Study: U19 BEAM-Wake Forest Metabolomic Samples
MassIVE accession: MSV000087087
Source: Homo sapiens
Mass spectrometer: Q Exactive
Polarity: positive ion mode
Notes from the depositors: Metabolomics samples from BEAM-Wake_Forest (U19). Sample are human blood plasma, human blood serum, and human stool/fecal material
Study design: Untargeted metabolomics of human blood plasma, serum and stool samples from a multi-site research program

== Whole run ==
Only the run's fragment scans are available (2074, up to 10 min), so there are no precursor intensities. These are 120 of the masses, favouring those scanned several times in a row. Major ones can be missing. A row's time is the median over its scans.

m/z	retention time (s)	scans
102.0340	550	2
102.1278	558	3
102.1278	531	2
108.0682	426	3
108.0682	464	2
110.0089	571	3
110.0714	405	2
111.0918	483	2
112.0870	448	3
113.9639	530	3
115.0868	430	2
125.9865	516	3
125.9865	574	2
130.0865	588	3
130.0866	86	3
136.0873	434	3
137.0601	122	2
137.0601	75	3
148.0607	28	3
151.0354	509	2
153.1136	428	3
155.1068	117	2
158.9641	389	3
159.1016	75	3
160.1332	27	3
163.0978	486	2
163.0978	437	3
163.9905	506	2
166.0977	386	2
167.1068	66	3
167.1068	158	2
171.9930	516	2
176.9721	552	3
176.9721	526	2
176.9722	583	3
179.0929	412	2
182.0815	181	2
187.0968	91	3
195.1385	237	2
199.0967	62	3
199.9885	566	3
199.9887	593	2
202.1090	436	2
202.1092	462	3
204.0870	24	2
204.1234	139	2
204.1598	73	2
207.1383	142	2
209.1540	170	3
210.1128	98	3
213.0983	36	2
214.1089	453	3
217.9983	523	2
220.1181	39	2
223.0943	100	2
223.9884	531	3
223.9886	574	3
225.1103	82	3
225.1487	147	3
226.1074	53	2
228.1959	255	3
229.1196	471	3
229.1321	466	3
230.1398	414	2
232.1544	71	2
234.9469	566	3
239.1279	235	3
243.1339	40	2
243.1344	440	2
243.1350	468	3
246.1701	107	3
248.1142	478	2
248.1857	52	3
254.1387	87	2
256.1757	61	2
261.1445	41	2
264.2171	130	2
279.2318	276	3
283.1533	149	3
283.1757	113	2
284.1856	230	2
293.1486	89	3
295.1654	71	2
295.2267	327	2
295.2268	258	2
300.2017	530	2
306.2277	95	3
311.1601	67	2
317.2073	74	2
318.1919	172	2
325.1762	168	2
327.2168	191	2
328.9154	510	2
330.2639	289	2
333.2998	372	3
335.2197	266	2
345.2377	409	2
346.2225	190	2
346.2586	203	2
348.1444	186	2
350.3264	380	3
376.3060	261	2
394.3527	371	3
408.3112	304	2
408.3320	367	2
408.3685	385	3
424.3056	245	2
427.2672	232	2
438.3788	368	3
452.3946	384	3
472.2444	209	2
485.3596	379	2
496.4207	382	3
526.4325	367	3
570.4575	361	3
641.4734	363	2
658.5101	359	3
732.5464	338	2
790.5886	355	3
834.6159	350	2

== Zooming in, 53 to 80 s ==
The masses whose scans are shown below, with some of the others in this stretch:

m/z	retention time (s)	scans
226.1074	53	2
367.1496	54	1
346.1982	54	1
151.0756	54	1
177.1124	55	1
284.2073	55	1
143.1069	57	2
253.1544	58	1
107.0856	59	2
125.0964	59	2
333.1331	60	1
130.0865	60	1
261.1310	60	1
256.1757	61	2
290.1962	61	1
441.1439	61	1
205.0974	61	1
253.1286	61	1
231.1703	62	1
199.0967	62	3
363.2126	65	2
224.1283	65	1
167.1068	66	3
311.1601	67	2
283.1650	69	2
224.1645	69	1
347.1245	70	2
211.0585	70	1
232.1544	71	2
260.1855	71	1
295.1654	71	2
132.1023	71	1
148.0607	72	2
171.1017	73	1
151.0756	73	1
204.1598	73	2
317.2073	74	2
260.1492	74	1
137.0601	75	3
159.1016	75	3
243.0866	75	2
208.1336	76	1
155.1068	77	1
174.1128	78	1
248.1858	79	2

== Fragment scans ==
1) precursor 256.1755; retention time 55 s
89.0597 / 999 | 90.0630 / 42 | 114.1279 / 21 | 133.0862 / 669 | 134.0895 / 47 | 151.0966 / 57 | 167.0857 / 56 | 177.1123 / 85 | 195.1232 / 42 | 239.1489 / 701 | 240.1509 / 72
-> Peaks explained: 239.1489 C10H23O6+, 195.1232 C8H19O5+, 177.1123 C8H17O4+, 151.0966 C6H15O4+, 133.0862 C6H13O3+, 89.0597 C4H9O2+. Best structure, with high confidence: pentaethylene glycol, OCCOCCOCCOCCOCCO (C10H22O6, [M+NH4]+).
Ranked candidates for C10H22O6 [M+NH4]+:
  pentaethylene glycol, OCCOCCOCCOCCOCCO, p=91%
  something else, p=9%

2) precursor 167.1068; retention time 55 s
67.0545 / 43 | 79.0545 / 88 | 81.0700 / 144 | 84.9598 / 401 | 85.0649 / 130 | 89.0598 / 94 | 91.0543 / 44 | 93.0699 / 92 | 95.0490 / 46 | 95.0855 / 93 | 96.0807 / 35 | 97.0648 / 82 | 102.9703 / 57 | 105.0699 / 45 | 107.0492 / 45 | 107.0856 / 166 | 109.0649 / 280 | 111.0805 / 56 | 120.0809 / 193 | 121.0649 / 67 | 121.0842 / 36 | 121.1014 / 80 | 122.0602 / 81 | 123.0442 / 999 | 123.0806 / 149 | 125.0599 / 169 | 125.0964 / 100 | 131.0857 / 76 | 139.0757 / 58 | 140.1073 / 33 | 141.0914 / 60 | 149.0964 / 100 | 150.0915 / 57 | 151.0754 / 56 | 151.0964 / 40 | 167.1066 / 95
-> Precursor loses C2H2O to 125.0964, C3H6 to 125.0599, C2H4O2 to 107.0856. By mass alone: 125.0599 C7H9O2+, 123.0442 C7H7O2+, 120.0809 C8H10N+, 109.0649 C7H9O+, 107.0856 C8H11+. Commonly read as 120.0809 (phenylalanine immonium), though other structures fit.

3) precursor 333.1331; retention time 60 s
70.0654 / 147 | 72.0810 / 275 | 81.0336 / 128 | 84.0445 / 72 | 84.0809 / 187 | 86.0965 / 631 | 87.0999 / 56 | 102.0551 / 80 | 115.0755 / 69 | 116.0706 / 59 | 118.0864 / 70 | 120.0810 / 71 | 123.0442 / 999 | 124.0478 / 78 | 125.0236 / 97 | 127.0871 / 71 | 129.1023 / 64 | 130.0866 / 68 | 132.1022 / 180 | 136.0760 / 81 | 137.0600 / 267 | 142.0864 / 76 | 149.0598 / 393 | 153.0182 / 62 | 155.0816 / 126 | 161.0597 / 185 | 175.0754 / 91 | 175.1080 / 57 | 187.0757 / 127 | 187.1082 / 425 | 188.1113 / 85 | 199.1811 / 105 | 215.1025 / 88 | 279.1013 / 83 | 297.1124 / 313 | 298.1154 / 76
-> Precursor loses 2 H2O to 297.1124, C6H10O4 to 187.0757. By mass alone: 137.0600 C8H9O2+, 123.0442 C7H7O2+, 86.0965 C5H12N+, 84.0809 C5H10N+, 72.0810 C4H10N+. Commonly read as 86.0965 (leucine or isoleucine immonium), 84.0809 (lysine or pipecolate immonium), though other structures fit.

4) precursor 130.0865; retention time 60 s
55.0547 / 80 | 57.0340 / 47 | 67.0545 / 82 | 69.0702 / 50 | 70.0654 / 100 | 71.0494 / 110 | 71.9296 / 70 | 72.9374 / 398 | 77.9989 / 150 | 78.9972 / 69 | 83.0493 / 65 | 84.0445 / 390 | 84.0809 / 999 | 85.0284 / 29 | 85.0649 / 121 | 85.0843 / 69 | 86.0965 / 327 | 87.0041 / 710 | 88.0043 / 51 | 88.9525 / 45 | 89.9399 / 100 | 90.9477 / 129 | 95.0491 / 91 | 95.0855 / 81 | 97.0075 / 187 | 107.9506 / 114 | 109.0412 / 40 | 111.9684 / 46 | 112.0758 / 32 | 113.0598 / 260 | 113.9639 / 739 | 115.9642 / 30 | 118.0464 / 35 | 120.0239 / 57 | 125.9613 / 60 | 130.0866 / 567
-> Fragment formulas: 113.0598 C6H9O2+, 86.0965 C5H12N+, 84.0809 C5H10N+, 84.0445 C4H6NO+. Ion C6H12NO2+, likely [M+H]+ of C6H11NO2; structure open.

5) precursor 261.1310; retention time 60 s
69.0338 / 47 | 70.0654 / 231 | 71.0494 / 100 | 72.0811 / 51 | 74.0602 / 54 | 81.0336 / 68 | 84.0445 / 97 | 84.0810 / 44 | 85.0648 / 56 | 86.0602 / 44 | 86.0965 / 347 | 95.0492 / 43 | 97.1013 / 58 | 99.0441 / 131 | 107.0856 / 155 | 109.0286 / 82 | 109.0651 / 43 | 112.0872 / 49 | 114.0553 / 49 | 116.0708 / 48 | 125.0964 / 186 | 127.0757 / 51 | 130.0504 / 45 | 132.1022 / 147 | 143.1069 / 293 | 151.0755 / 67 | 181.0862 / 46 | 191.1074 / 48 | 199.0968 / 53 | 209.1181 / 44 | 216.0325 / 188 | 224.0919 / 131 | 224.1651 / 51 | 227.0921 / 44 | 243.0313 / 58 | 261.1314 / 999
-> Comes out with scan 1, and together they fit one molecule, C10H22O6, as [M+NH4]+ there and [M+Na]+ here. From this scan alone: By mass alone: 132.1022 C6H14NO2+, 125.0964 C8H13O+, 107.0856 C8H11+, 86.0965 C5H12N+, 70.0654 C4H8N+. Commonly read as 86.0965 (leucine or isoleucine immonium), 70.0654 (proline immonium), though other structures fit.

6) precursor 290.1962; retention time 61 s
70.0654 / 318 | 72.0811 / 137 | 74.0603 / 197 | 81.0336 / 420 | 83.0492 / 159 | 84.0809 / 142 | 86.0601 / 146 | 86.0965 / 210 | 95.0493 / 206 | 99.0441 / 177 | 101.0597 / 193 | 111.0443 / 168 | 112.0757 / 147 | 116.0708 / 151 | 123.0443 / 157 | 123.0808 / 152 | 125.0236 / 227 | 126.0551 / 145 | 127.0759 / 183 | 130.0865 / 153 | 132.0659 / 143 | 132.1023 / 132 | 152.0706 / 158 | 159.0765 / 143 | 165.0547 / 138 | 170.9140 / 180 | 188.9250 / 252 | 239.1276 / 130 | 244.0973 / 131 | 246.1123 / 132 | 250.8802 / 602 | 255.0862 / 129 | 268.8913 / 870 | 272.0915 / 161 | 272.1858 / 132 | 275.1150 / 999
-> Best ion formula, uncertain: C14H28NO5+. A better scan would help confirm this.

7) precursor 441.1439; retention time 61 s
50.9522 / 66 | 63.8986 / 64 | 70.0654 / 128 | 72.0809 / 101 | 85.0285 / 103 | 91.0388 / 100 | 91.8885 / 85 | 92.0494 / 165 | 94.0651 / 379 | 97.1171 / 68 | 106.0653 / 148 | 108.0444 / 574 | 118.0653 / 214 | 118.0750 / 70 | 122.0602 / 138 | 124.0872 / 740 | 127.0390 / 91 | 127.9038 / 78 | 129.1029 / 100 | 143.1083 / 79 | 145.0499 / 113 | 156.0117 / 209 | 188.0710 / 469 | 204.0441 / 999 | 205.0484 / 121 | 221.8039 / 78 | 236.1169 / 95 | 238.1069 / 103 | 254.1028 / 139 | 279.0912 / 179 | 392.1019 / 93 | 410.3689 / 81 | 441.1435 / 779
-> Peaks explained: 188.0710 C11H10NO2+, 124.0872 C6H10N3+, 108.0444 C6H6NO+, 94.0651 C6H8N+. [M+H]+ of C18H24N4O7S; best candidate, uncertain: Cc1cc(C)nc(NS(=O)(=O)c2ccc(NC3OC(CO)C(O)C(O)C3O)cc2)n1.
Ranked candidates for C18H24N4O7S [M+H]+:
  Cc1cc(C)nc(NS(=O)(=O)c2ccc(NC3OC(CO)C(O)C(O)C3O)cc2)n1, p=69%
  something else, p=31%

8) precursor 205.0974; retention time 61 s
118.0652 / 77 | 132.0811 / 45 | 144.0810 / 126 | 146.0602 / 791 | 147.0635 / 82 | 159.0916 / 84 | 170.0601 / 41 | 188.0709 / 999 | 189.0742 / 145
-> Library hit: Tryptophan; C11H12N2O2; [M+H]+; [nH]1cc(CC(N)C(=O)O)c2ccccc12. Could also be O=C(O)CNCc1c[nH]c2ccccc12.

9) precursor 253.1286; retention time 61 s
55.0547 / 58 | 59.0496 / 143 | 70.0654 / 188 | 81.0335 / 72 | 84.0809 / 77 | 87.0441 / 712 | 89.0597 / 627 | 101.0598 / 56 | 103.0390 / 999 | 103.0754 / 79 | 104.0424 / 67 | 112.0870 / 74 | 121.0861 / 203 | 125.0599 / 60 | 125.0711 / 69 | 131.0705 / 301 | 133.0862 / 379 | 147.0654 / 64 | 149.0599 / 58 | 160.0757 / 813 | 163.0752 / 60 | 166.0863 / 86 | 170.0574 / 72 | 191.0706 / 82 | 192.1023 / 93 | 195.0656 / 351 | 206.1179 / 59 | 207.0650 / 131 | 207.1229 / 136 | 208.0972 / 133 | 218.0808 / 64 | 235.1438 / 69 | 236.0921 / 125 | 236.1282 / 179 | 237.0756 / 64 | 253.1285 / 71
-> Precursor loses CH2O2 to 207.1229, C5H8O4 to 121.0861. By mass alone: 133.0862 C6H13O3+, 131.0705 C6H11O3+, 103.0390 C4H7O3+, 89.0597 C4H9O2+, 87.0441 C4H7O2+. Commonly read as 133.0862 (polyethylene glycol unit), 89.0597 (polyethylene glycol unit), though other structures fit.

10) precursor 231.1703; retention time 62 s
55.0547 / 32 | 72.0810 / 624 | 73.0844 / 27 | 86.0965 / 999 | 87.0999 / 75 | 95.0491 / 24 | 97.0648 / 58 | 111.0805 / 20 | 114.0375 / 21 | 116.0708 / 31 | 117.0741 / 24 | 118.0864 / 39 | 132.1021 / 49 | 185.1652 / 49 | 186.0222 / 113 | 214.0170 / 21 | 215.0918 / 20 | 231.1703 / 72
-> Assigned product ions: 97.0648 C6H9O+, 86.0965 C5H12N+, 72.0810 C4H10N+. [M+H]+ of C11H22N2O3; a weak lead is ValylIsoleucine, CCC(C)C(NC(=O)C(N)C(C)C)C(=O)O or something close to it.

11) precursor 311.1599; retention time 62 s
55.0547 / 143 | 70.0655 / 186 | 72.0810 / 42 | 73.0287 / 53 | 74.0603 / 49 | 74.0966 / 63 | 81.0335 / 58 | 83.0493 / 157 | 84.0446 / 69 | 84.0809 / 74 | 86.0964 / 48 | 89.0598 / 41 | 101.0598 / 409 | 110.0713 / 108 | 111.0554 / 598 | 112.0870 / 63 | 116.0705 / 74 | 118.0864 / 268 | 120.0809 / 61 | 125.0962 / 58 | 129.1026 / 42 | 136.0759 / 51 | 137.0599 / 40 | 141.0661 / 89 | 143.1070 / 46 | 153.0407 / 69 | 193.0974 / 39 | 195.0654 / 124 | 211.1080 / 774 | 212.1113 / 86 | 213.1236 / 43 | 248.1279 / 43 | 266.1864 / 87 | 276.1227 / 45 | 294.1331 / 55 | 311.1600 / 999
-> Best ion formula, uncertain: C15H23N2O5+. This spectrum alone may not be enough to confirm it.

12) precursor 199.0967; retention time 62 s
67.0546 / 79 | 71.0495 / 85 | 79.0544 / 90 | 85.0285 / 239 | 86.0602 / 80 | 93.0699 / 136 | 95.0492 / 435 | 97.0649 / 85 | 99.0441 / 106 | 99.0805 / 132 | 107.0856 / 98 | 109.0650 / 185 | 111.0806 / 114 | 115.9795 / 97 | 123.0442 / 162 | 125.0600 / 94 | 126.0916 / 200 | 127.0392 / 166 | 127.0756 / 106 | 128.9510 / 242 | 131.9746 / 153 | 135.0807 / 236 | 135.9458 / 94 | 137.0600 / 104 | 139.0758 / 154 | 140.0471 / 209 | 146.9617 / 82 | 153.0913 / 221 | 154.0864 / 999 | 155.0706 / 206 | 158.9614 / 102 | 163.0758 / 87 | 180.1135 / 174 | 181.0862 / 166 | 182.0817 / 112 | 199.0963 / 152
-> Assigned ions: 135.0807 C9H11O+, 95.0492 C6H7O+, 85.0285 C4H5O2+. Ion C10H15O4+, likely [M+H]+ of C10H14O4; structure open.

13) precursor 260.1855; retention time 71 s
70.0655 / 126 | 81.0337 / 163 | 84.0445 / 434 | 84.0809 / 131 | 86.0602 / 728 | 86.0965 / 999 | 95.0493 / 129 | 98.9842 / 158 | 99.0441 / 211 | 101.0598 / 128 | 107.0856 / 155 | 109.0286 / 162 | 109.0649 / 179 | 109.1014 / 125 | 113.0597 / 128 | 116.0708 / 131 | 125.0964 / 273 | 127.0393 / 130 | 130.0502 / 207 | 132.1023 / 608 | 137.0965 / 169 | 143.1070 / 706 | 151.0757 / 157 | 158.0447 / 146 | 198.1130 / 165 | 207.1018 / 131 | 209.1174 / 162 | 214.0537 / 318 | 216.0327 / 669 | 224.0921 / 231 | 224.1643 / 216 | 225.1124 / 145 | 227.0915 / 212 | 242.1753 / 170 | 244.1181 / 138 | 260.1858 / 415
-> Fragments: 143.1070 C8H15O2+, 132.1023 C6H14NO2+, 86.0965 C5H12N+, 86.0602 C4H8NO+. The ion is C13H26NO4+.

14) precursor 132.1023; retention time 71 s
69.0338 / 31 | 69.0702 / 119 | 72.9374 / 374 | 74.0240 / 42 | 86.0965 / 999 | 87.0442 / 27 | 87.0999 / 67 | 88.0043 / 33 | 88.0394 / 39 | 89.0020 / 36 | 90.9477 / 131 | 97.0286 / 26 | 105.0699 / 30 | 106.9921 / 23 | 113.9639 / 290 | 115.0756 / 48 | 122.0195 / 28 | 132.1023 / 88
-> Fragment formulas: 115.0756 C6H11O2+, 86.0965 C5H12N+, 69.0702 C5H9+. Ion C6H14NO2+, likely [M+H]+ of C6H13NO2; structure open. Class: Carboxylic acids and derivatives.
Ranked candidates for C6H13NO2 [M+H]+:
  Leucine, CC(C)CC(N)C(=O)O, p=11%
  Isoleucine, CCC(C)C(N)C(=O)O, p=11%
  Norleucine, CCCCC(N)C(=O)O, p=5%
  something else, p=73%

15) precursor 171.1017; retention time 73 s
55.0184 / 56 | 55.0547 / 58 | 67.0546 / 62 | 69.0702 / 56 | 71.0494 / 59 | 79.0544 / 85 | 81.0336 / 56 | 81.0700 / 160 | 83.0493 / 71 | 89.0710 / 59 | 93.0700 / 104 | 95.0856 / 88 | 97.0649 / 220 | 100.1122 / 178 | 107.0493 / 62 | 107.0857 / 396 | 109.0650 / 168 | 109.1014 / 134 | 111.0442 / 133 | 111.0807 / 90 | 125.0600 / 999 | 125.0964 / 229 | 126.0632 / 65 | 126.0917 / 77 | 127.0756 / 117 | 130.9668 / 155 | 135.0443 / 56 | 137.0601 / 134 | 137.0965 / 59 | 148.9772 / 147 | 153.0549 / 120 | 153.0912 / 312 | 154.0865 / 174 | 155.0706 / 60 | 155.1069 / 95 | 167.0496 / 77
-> The ion is C9H15O3+.

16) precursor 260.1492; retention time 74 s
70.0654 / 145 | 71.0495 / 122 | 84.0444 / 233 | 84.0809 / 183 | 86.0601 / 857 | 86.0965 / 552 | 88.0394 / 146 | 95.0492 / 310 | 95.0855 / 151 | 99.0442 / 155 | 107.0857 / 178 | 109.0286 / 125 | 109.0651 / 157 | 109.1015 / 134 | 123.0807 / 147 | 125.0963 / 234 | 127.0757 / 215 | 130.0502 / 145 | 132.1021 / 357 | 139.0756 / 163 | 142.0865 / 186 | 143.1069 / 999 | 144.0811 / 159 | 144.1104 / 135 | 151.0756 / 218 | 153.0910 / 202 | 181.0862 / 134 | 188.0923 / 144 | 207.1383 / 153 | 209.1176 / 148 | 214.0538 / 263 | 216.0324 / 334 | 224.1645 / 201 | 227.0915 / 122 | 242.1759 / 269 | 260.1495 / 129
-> Assigned product ions: 143.1069 C8H15O2+, 132.1021 C6H14NO2+, 125.0963 C8H13O+, 95.0492 C6H7O+, 86.0965 C5H12N+, 86.0601 C4H8NO+. Ion C12H22NO5+, likely [M+H]+ of C12H21NO5; structure open. Class: Carboxylic acids and derivatives.

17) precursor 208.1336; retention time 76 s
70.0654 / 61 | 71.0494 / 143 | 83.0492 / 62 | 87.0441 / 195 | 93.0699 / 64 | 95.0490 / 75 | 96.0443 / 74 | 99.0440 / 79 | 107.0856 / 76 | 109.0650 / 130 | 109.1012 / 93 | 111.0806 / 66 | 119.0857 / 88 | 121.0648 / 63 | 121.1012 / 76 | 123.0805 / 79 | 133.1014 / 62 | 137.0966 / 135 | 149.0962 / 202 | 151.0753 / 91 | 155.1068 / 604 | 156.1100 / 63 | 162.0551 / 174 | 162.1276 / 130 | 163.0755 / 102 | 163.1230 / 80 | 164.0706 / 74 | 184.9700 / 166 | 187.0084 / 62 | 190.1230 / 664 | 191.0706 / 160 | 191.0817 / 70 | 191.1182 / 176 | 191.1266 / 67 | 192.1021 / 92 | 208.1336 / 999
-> Best ion formula, uncertain: C12H18NO2+.

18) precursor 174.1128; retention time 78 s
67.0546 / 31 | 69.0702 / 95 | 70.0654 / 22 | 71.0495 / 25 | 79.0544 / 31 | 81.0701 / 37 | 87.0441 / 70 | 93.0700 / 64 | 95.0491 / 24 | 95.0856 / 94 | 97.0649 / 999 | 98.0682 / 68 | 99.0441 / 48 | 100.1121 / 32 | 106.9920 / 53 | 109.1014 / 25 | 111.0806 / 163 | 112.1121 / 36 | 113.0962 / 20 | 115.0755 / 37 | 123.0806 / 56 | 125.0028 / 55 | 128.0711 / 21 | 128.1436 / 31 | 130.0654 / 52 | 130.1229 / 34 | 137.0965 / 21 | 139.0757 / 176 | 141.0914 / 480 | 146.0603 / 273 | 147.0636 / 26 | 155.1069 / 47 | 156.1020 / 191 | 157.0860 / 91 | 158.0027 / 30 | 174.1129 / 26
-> Fragment formulas: 156.1020 C8H14NO2+, 139.0757 C8H11O2+, 111.0806 C7H11O+, 97.0649 C6H9O+, 95.0856 C7H11+, 69.0702 C5H9+. Ion C8H16NO3+, likely [M+NH4]+ of C8H12O3; structure open.

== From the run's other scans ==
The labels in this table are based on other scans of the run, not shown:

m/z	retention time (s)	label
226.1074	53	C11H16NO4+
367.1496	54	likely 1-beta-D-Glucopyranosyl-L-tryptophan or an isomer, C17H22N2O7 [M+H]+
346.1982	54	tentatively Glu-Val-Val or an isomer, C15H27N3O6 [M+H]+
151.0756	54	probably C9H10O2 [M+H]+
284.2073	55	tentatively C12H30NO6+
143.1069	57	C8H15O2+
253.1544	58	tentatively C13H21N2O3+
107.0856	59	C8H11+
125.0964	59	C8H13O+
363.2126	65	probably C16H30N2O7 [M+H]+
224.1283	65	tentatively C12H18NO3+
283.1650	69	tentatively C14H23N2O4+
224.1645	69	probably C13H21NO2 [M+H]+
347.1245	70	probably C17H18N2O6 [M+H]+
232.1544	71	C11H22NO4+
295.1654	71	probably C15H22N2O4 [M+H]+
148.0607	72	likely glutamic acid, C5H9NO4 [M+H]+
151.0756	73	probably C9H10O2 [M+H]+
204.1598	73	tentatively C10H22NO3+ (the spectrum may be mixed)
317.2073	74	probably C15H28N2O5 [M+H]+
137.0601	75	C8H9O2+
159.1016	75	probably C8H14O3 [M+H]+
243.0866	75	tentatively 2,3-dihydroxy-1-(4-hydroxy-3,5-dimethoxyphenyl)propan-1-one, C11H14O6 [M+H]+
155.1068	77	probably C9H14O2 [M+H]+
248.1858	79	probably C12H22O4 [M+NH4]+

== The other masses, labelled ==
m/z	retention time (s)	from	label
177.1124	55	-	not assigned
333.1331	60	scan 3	not assigned
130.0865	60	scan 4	probably C6H11NO2 [M+H]+
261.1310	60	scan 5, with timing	probably [M+Na]+ of the molecule that gives 256.1757 (pentaethylene glycol), usually a lab contaminant
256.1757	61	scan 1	pentaethylene glycol, C10H22O6 [M+NH4]+, usually a lab contaminant
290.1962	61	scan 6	tentatively C14H28NO5+
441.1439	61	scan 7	tentatively Cc1cc(C)nc(NS(=O)(=O)c2ccc(NC3OC(CO)C(O)C(O)C3O)cc2)n1, C18H24N4O7S [M+H]+
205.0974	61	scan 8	putatively Tryptophan or an isomer, C11H12N2O2 [M+H]+
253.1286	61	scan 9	not assigned
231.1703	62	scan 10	tentatively ValylIsoleucine or an isomer, C11H22N2O3 [M+H]+
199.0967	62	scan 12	probably C10H14O4 [M+H]+
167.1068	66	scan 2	not assigned
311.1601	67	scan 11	tentatively C15H23N2O5+
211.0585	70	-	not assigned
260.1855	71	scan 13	C13H26NO4+
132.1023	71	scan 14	probably C6H13NO2 [M+H]+
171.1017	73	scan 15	C9H15O3+
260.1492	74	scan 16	probably C12H21NO5 [M+H]+
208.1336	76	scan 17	tentatively C12H18NO2+
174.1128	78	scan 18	probably C8H12O3 [M+NH4]+

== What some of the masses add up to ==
- At 61 s, 2 masses probably come from one molecule, pentaethylene glycol (C10H22O6), usually a lab contaminant: 256.1757 [M+NH4]+ and 261.1310 [M+Na]+.